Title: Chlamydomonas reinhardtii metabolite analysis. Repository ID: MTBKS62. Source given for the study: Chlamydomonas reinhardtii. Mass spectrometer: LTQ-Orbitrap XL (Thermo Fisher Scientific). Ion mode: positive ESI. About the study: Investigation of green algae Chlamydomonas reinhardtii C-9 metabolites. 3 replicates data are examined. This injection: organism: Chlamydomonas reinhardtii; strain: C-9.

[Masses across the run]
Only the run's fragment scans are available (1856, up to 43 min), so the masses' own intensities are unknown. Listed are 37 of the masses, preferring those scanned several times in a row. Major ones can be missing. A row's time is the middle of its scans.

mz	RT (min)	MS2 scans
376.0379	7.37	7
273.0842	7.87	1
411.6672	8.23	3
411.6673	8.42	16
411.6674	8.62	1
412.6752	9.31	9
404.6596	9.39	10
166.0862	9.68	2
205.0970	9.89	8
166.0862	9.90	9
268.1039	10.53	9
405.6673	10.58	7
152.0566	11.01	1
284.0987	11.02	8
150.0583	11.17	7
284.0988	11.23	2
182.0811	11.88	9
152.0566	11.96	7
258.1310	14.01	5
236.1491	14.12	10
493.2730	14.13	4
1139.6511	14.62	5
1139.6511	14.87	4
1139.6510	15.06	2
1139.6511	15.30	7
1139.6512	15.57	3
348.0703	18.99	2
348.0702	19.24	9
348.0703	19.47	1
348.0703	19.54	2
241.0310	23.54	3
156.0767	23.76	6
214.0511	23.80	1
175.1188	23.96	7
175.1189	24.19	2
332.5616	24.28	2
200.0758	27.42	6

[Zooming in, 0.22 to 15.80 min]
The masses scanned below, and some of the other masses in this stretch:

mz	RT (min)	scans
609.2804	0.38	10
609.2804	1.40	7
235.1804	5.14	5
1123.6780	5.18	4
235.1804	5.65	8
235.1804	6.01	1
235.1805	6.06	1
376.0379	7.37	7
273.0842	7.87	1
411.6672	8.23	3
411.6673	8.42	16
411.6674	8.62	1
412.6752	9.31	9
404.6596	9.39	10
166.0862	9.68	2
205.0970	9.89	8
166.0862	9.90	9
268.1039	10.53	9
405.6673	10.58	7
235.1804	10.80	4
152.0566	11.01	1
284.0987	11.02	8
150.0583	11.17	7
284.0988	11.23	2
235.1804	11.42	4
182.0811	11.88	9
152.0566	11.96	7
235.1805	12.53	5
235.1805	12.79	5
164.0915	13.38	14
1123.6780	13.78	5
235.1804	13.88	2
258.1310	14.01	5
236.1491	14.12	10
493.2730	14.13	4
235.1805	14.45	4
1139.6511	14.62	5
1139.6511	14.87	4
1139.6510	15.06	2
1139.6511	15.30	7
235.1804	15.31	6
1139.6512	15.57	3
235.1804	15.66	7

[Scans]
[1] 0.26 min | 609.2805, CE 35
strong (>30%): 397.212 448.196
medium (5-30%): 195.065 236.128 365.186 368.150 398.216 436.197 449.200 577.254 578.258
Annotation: C33H40N2O9, seen as [M+H]+. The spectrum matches Reserpine, COC(=O)C1C2CC3c4[nH]c5cc(OC)ccc5c4CCN3CC2CC(OC(=O)c2cc(OC)c(OC)c(OC)c2)C1OC (MSI level 2).
Peak assignments: 195.065 C10H11O4+ (*C(=O)c1cc(OC)c(OC)c(OC)c1); 236.128 C13H18NO3+; 365.186 C22H25N2O3+; 368.150 C21H22NO5+; 397.212 C23H29N2O4+; 436.197 C22H30NO8+; 448.196 C23H30NO8+; 577.254 C32H37N2O8+ loss of CH4O

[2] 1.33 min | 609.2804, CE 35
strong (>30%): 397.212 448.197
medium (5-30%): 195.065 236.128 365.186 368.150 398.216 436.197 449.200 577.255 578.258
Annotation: [M+H]+ of Reserpine (C33H40N2O9); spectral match. COC(=O)C1C2CC3c4[nH]c5cc(OC)ccc5c4CCN3CC2CC(OC(=O)c2cc(OC)c(OC)c(OC)c2)C1OC.
Peak assignments: 195.065 C10H11O4+ (*C(=O)c1cc(OC)c(OC)c(OC)c1); 236.128 C13H18NO3+; 365.186 C22H25N2O3+; 368.150 C21H22NO5+; 397.212 C23H29N2O4+; 436.197 C22H30NO8+; 448.197 C23H30NO8+; 577.255 C32H37N2O8+ loss of CH4O

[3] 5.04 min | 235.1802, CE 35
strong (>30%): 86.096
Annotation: C14H23N2O+; most likely C14H22N2O as [M+H]+. No structure assigned. A better scan would help confirm this. Confidence 0.92.
Peak assignments: 86.096 C5H12N+

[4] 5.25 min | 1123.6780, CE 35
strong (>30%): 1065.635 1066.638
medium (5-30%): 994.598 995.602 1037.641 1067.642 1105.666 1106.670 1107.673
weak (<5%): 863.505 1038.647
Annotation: Best ion formula, uncertain: C60H92N8NaO11+. Confidence 0.59.
Chance of each structure for C60H92N8O11 [M+Na]+: Aureobasidin A, CCC(C)C1NC(=O)C2CCCN2C(=O)C(Cc2ccccc2)N(C)C(=O)C(Cc2ccccc2)NC(=O)C(C(C)C)N(C)C(=O)C(C(C)CC)OC(=O)C(C(C)(C)O)N(C)C(=O)C(CC(C)C)NC(=O)C(C(C)C)N(C)C1=O (0.29); something else (0.71)
Peak assignments: 1065.635 C57H86N8NaO10+ loss of C3H6O; 1105.666 C60H90N8NaO10+ loss of H2O

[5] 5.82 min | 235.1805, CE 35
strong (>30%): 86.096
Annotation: C14H23N2O+; most likely C14H22N2O as [M+H]+. No structure assigned. A better scan would help confirm this. Confidence 0.85.
Peak assignments: 86.096 C5H12N+

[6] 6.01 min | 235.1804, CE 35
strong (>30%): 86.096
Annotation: C14H23N2O+; most likely C14H22N2O as [M+H]+. No structure assigned. Confidence 0.92.
Peak assignments: 86.096 C5H12N+

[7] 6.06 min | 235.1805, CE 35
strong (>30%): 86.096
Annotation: C14H23N2O+; most likely C14H22N2O as [M+H]+. No structure assigned. A better scan would help confirm this. Confidence 0.85.
Peak assignments: 86.096 C5H12N+

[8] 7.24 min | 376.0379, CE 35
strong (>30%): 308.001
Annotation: Likely Prochloraz, CCCN(CCOc1c(Cl)cc(Cl)cc1Cl)C(=O)n1ccnc1 (C15H16Cl3N3O2, [M+H]+). Confidence 0.84. Class: Phenol ethers.
Chance of each structure for C15H16Cl3N3O2 [M+H]+: Prochloraz, CCCN(CCOc1c(Cl)cc(Cl)cc1Cl)C(=O)n1ccnc1 (0.84); CC(C)N(CCOc1c(Cl)cc(Cl)cc1Cl)C(=O)n1ccnc1 (0.03); something else (0.13)
Peak assignments: 308.001 C12H13Cl3NO2+ (*C(=O)N(CCC)CCOc1c(Cl)cc(Cl)cc1Cl)

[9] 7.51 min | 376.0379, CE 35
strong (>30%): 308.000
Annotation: Likely Prochloraz, CCCN(CCOc1c(Cl)cc(Cl)cc1Cl)C(=O)n1ccnc1 (C15H16Cl3N3O2, [M+H]+). Confidence 0.77. Class: Phenol ethers. A better scan would help confirm this.
Chance of each structure for C15H16Cl3N3O2 [M+H]+: Prochloraz, CCCN(CCOc1c(Cl)cc(Cl)cc1Cl)C(=O)n1ccnc1 (0.77); CC(C)N(CCOc1c(Cl)cc(Cl)cc1Cl)C(=O)n1ccnc1 (0.03); something else (0.20)
Peak assignments: 308.000 C12H13Cl3NO2+ (*C(=O)N(CCC)CCOc1c(Cl)cc(Cl)cc1Cl)

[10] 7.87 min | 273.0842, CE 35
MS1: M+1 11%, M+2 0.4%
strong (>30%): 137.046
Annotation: Best ion formula, uncertain: C10H9N8O2+. A better scan would help confirm this. Confidence 0.80.
Peak assignments: 137.046 C5H5N4O+

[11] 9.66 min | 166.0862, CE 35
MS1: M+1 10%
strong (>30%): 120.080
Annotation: C9H11NO2, seen as [M+H]+; assigned to Phenylalanine, NC(Cc1ccccc1)C(=O)O. Confidence 0.93.
Chance of each structure for C9H11NO2 [M+H]+: Phenylalanine, NC(Cc1ccccc1)C(=O)O (0.93); something else (0.07)
Peak assignments: 120.080 C8H10N+ phenylalanine immonium

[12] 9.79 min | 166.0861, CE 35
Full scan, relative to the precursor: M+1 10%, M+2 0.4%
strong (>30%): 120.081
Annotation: C9H11NO2, seen as [M+H]+; assigned to Phenylalanine, NC(Cc1ccccc1)C(=O)O. Confidence 0.93.
Chance of each structure for C9H11NO2 [M+H]+: Phenylalanine, NC(Cc1ccccc1)C(=O)O (0.93); something else (0.07)
Peak assignments: 120.081 C8H10N+ phenylalanine immonium

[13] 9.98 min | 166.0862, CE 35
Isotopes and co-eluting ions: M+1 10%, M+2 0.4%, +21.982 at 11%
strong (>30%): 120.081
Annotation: C9H11NO2, seen as [M+H]+; assigned to Phenylalanine, NC(Cc1ccccc1)C(=O)O. Confidence 0.93. Class: Carboxylic acids and derivatives.
Chance of each structure for C9H11NO2 [M+H]+: Phenylalanine, NC(Cc1ccccc1)C(=O)O (0.93); something else (0.07)
Peak assignments: 120.081 C8H10N+ phenylalanine immonium

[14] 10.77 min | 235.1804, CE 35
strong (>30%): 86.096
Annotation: C14H23N2O+; most likely C14H22N2O as [M+H]+. No structure assigned. A better scan would help confirm this. Confidence 0.92.
Peak assignments: 86.096 C5H12N+

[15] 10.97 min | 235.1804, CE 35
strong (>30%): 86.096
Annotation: C14H23N2O+; most likely C14H22N2O as [M+H]+. No structure assigned. Confidence 0.92.
Peak assignments: 86.096 C5H12N+

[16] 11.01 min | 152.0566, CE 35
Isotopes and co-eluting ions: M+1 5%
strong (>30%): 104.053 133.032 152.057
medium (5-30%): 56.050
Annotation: The ion is C5H6N5O+. A better scan would help confirm this. Much of the strong signal is not assigned to this ion.

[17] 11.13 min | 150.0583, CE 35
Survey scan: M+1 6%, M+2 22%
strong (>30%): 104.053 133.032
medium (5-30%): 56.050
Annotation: Neutral formula C5H11NO2S ([M+H]+); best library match Methionine, SMILES C(=O)(O)C(N)CCSC.
Peak assignments: 56.050 C3H6N+ loss of C2H6O2S; 104.053 C4H10NS+ loss of CH2O2; 133.032 C5H9O2S+ loss of NH3

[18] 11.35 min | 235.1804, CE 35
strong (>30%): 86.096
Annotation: C14H23N2O+; most likely C14H22N2O as [M+H]+. No structure assigned. A better scan would help confirm this. Confidence 0.85.
Peak assignments: 86.096 C5H12N+

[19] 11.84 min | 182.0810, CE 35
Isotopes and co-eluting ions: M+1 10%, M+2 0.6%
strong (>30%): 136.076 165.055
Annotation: C9H12NO3+; most likely C9H11NO3 as [M+H]+. No structure assigned. Confidence 0.81.
Chance of each structure for C9H11NO3 [M+H]+: Tyrosine, NC(Cc1ccc(O)cc1)C(=O)O (0.34); something else (0.66)
Peak assignments: 136.076 C8H10NO+ loss of CH2O2; 165.055 C9H9O3+ loss of NH3

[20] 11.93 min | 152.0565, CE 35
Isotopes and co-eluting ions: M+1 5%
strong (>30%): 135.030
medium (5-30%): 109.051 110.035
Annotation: The ion is C5H6N5O+. Confidence 1.00. Class: Imidazopyrimidines.
Peak assignments: 109.051 C4H5N4+ loss of HNCO; 110.035 C4H4N3O+ loss of CH2N2; 135.030 C5H3N4O+ loss of NH3

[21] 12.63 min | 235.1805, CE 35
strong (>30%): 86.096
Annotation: C14H23N2O+; most likely C14H22N2O as [M+H]+. No structure assigned. A better scan would help confirm this. Confidence 0.85.
Peak assignments: 86.096 C5H12N+

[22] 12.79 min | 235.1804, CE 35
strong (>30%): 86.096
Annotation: C14H23N2O+; most likely C14H22N2O as [M+H]+. No structure assigned. Confidence 0.92.
Peak assignments: 86.096 C5H12N+

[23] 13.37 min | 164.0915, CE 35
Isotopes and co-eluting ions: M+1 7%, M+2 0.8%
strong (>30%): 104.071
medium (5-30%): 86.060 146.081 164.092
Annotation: C6H14NO4+; most likely C6H13NO4 as [M+H]+. No structure assigned. Confidence 0.99. Class: Carboxylic acids and derivatives.
Chance of each structure for C6H13NO4 [M+H]+: 3-(2,3-dihydroxypropylamino)propanoic acid, O=C(O)CCNCC(O)CO (0.15); [bis(2-hydroxyethyl)amino] acetate, CC(=O)ON(CCO)CCO (0.08); something else (0.77)
Peak assignments: 86.060 C4H8NO+ loss of C2H6O3; 104.071 C4H10NO2+ loss of C2H4O2; 146.081 C6H12NO3+ loss of H2O; 164.092 precursor

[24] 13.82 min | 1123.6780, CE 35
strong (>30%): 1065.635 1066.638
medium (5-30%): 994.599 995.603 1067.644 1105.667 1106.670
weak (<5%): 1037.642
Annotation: Best ion formula, uncertain: C60H92N8NaO11+. Confidence 0.59.
Chance of each structure for C60H92N8O11 [M+Na]+: Aureobasidin A, CCC(C)C1NC(=O)C2CCCN2C(=O)C(Cc2ccccc2)N(C)C(=O)C(Cc2ccccc2)NC(=O)C(C(C)C)N(C)C(=O)C(C(C)CC)OC(=O)C(C(C)(C)O)N(C)C(=O)C(CC(C)C)NC(=O)C(C(C)C)N(C)C1=O (0.29); something else (0.71)
Peak assignments: 1105.667 C60H90N8NaO10+ loss of H2O

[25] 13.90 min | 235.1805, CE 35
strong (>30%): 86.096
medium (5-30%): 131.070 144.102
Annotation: C14H23N2O+; most likely C14H22N2O as [M+H]+. No structure assigned. A better scan would help confirm this. Confidence 0.85.
Peak assignments: 86.096 C5H12N+

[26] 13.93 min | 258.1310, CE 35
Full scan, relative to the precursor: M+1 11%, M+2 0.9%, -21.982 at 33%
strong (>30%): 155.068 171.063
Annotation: Best ion formula, uncertain: C10H21NNaO5+. Confidence 0.63.
Peak assignments: 155.068 C6H12NaO3+; 171.063 C6H12NaO4+ loss of C4H9NO

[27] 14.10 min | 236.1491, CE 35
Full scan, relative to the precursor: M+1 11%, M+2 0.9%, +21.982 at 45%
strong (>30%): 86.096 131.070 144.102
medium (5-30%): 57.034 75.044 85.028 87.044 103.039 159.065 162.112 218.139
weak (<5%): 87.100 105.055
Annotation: Best ion formula, uncertain: C10H22NO5+. Confidence 0.75.
Chance of each structure for C10H21NO5 [M+H]+: C[N+](C)(C)C(CCOCC(O)CO)C(=O)[O-] (0.24); something else (0.76)
Peak assignments: 57.034 C3H5O+; 75.044 C3H7O2+; 85.028 C4H5O2+; 86.096 C5H12N+; 87.044 C4H7O2+; 103.039 C4H7O3+; 105.055 C4H9O3+; 131.070 C6H11O3+; 144.102 C7H14NO2+ loss of C3H8O3; 159.065 C7H11O4+; 162.112 C7H16NO3+ loss of C3H6O2; 218.139 C10H20NO4+ loss of H2O

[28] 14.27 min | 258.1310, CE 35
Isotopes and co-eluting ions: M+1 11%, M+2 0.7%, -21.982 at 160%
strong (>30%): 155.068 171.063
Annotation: Best ion formula, uncertain: C10H21NNaO5+. Confidence 0.63.
Peak assignments: 155.068 C6H12NaO3+; 171.063 C6H12NaO4+ loss of C4H9NO

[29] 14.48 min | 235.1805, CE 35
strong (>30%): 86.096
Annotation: C14H23N2O+; most likely C14H22N2O as [M+H]+. No structure assigned. Confidence 0.92.
Peak assignments: 86.096 C5H12N+

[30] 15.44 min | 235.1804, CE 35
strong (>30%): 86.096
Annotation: C14H23N2O+; most likely C14H22N2O as [M+H]+. No structure assigned. A better scan would help confirm this. Confidence 0.85.
Peak assignments: 86.096 C5H12N+

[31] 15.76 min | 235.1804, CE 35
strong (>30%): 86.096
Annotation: C14H23N2O+; most likely C14H22N2O as [M+H]+. No structure assigned. A better scan would help confirm this. Confidence 0.85.
Peak assignments: 86.096 C5H12N+

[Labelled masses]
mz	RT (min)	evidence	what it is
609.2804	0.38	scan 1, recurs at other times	putatively Reserpine, C33H40N2O9 [M+H]+, often an added standard (perhaps background, or a peak's tail)
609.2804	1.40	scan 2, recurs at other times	putatively Reserpine, C33H40N2O9 [M+H]+, often an added standard (perhaps background, or a peak's tail)
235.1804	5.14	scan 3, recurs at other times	probably C14H22N2O [M+H]+ (perhaps background, or a peak's tail)
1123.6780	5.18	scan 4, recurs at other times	tentatively C60H92N8NaO11+ (perhaps background, or a peak's tail)
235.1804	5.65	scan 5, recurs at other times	probably C14H22N2O [M+H]+ (perhaps background, or a peak's tail)
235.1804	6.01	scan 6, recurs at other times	probably C14H22N2O [M+H]+ (perhaps background, or a peak's tail)
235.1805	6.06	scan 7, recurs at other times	probably C14H22N2O [M+H]+ (perhaps background, or a peak's tail)
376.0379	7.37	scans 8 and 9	likely Prochloraz, C15H16Cl3N3O2 [M+H]+
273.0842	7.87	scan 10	tentatively C10H9N8O2+
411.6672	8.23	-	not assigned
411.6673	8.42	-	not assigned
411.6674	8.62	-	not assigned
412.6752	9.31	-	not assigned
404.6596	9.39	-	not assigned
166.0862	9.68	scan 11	Phenylalanine, C9H11NO2 [M+H]+
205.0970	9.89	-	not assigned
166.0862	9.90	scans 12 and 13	Phenylalanine, C9H11NO2 [M+H]+
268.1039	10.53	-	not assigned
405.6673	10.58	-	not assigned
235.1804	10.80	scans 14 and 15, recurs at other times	probably C14H22N2O [M+H]+ (perhaps background, or a peak's tail)
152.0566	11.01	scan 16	probably C5H6N5O+ (the spectrum may be mixed)
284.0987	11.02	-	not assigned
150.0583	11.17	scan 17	putatively Methionine, C5H11NO2S [M+H]+
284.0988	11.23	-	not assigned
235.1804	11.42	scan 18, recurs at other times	probably C14H22N2O [M+H]+ (perhaps background, or a peak's tail)
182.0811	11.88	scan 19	probably C9H11NO3 [M+H]+
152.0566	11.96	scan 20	C5H6N5O+
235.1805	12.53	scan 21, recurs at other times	probably C14H22N2O [M+H]+ (perhaps background, or a peak's tail)
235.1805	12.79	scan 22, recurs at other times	probably C14H22N2O [M+H]+ (perhaps background, or a peak's tail)
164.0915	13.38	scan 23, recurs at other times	probably C6H13NO4 [M+H]+ (perhaps background, or a peak's tail)
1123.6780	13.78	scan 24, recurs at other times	tentatively C60H92N8NaO11+ (perhaps background, or a peak's tail)
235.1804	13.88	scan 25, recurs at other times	probably C14H22N2O [M+H]+ (perhaps background, or a peak's tail)
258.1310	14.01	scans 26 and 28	tentatively C10H21NNaO5+
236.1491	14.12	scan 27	tentatively C10H22NO5+
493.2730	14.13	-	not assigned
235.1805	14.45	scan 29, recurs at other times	probably C14H22N2O [M+H]+ (perhaps background, or a peak's tail)
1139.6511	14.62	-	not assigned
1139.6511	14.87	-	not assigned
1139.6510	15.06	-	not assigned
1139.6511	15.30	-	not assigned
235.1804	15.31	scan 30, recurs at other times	probably C14H22N2O [M+H]+ (perhaps background, or a peak's tail)
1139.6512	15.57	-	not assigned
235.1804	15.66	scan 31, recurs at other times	probably C14H22N2O [M+H]+ (perhaps background, or a peak's tail)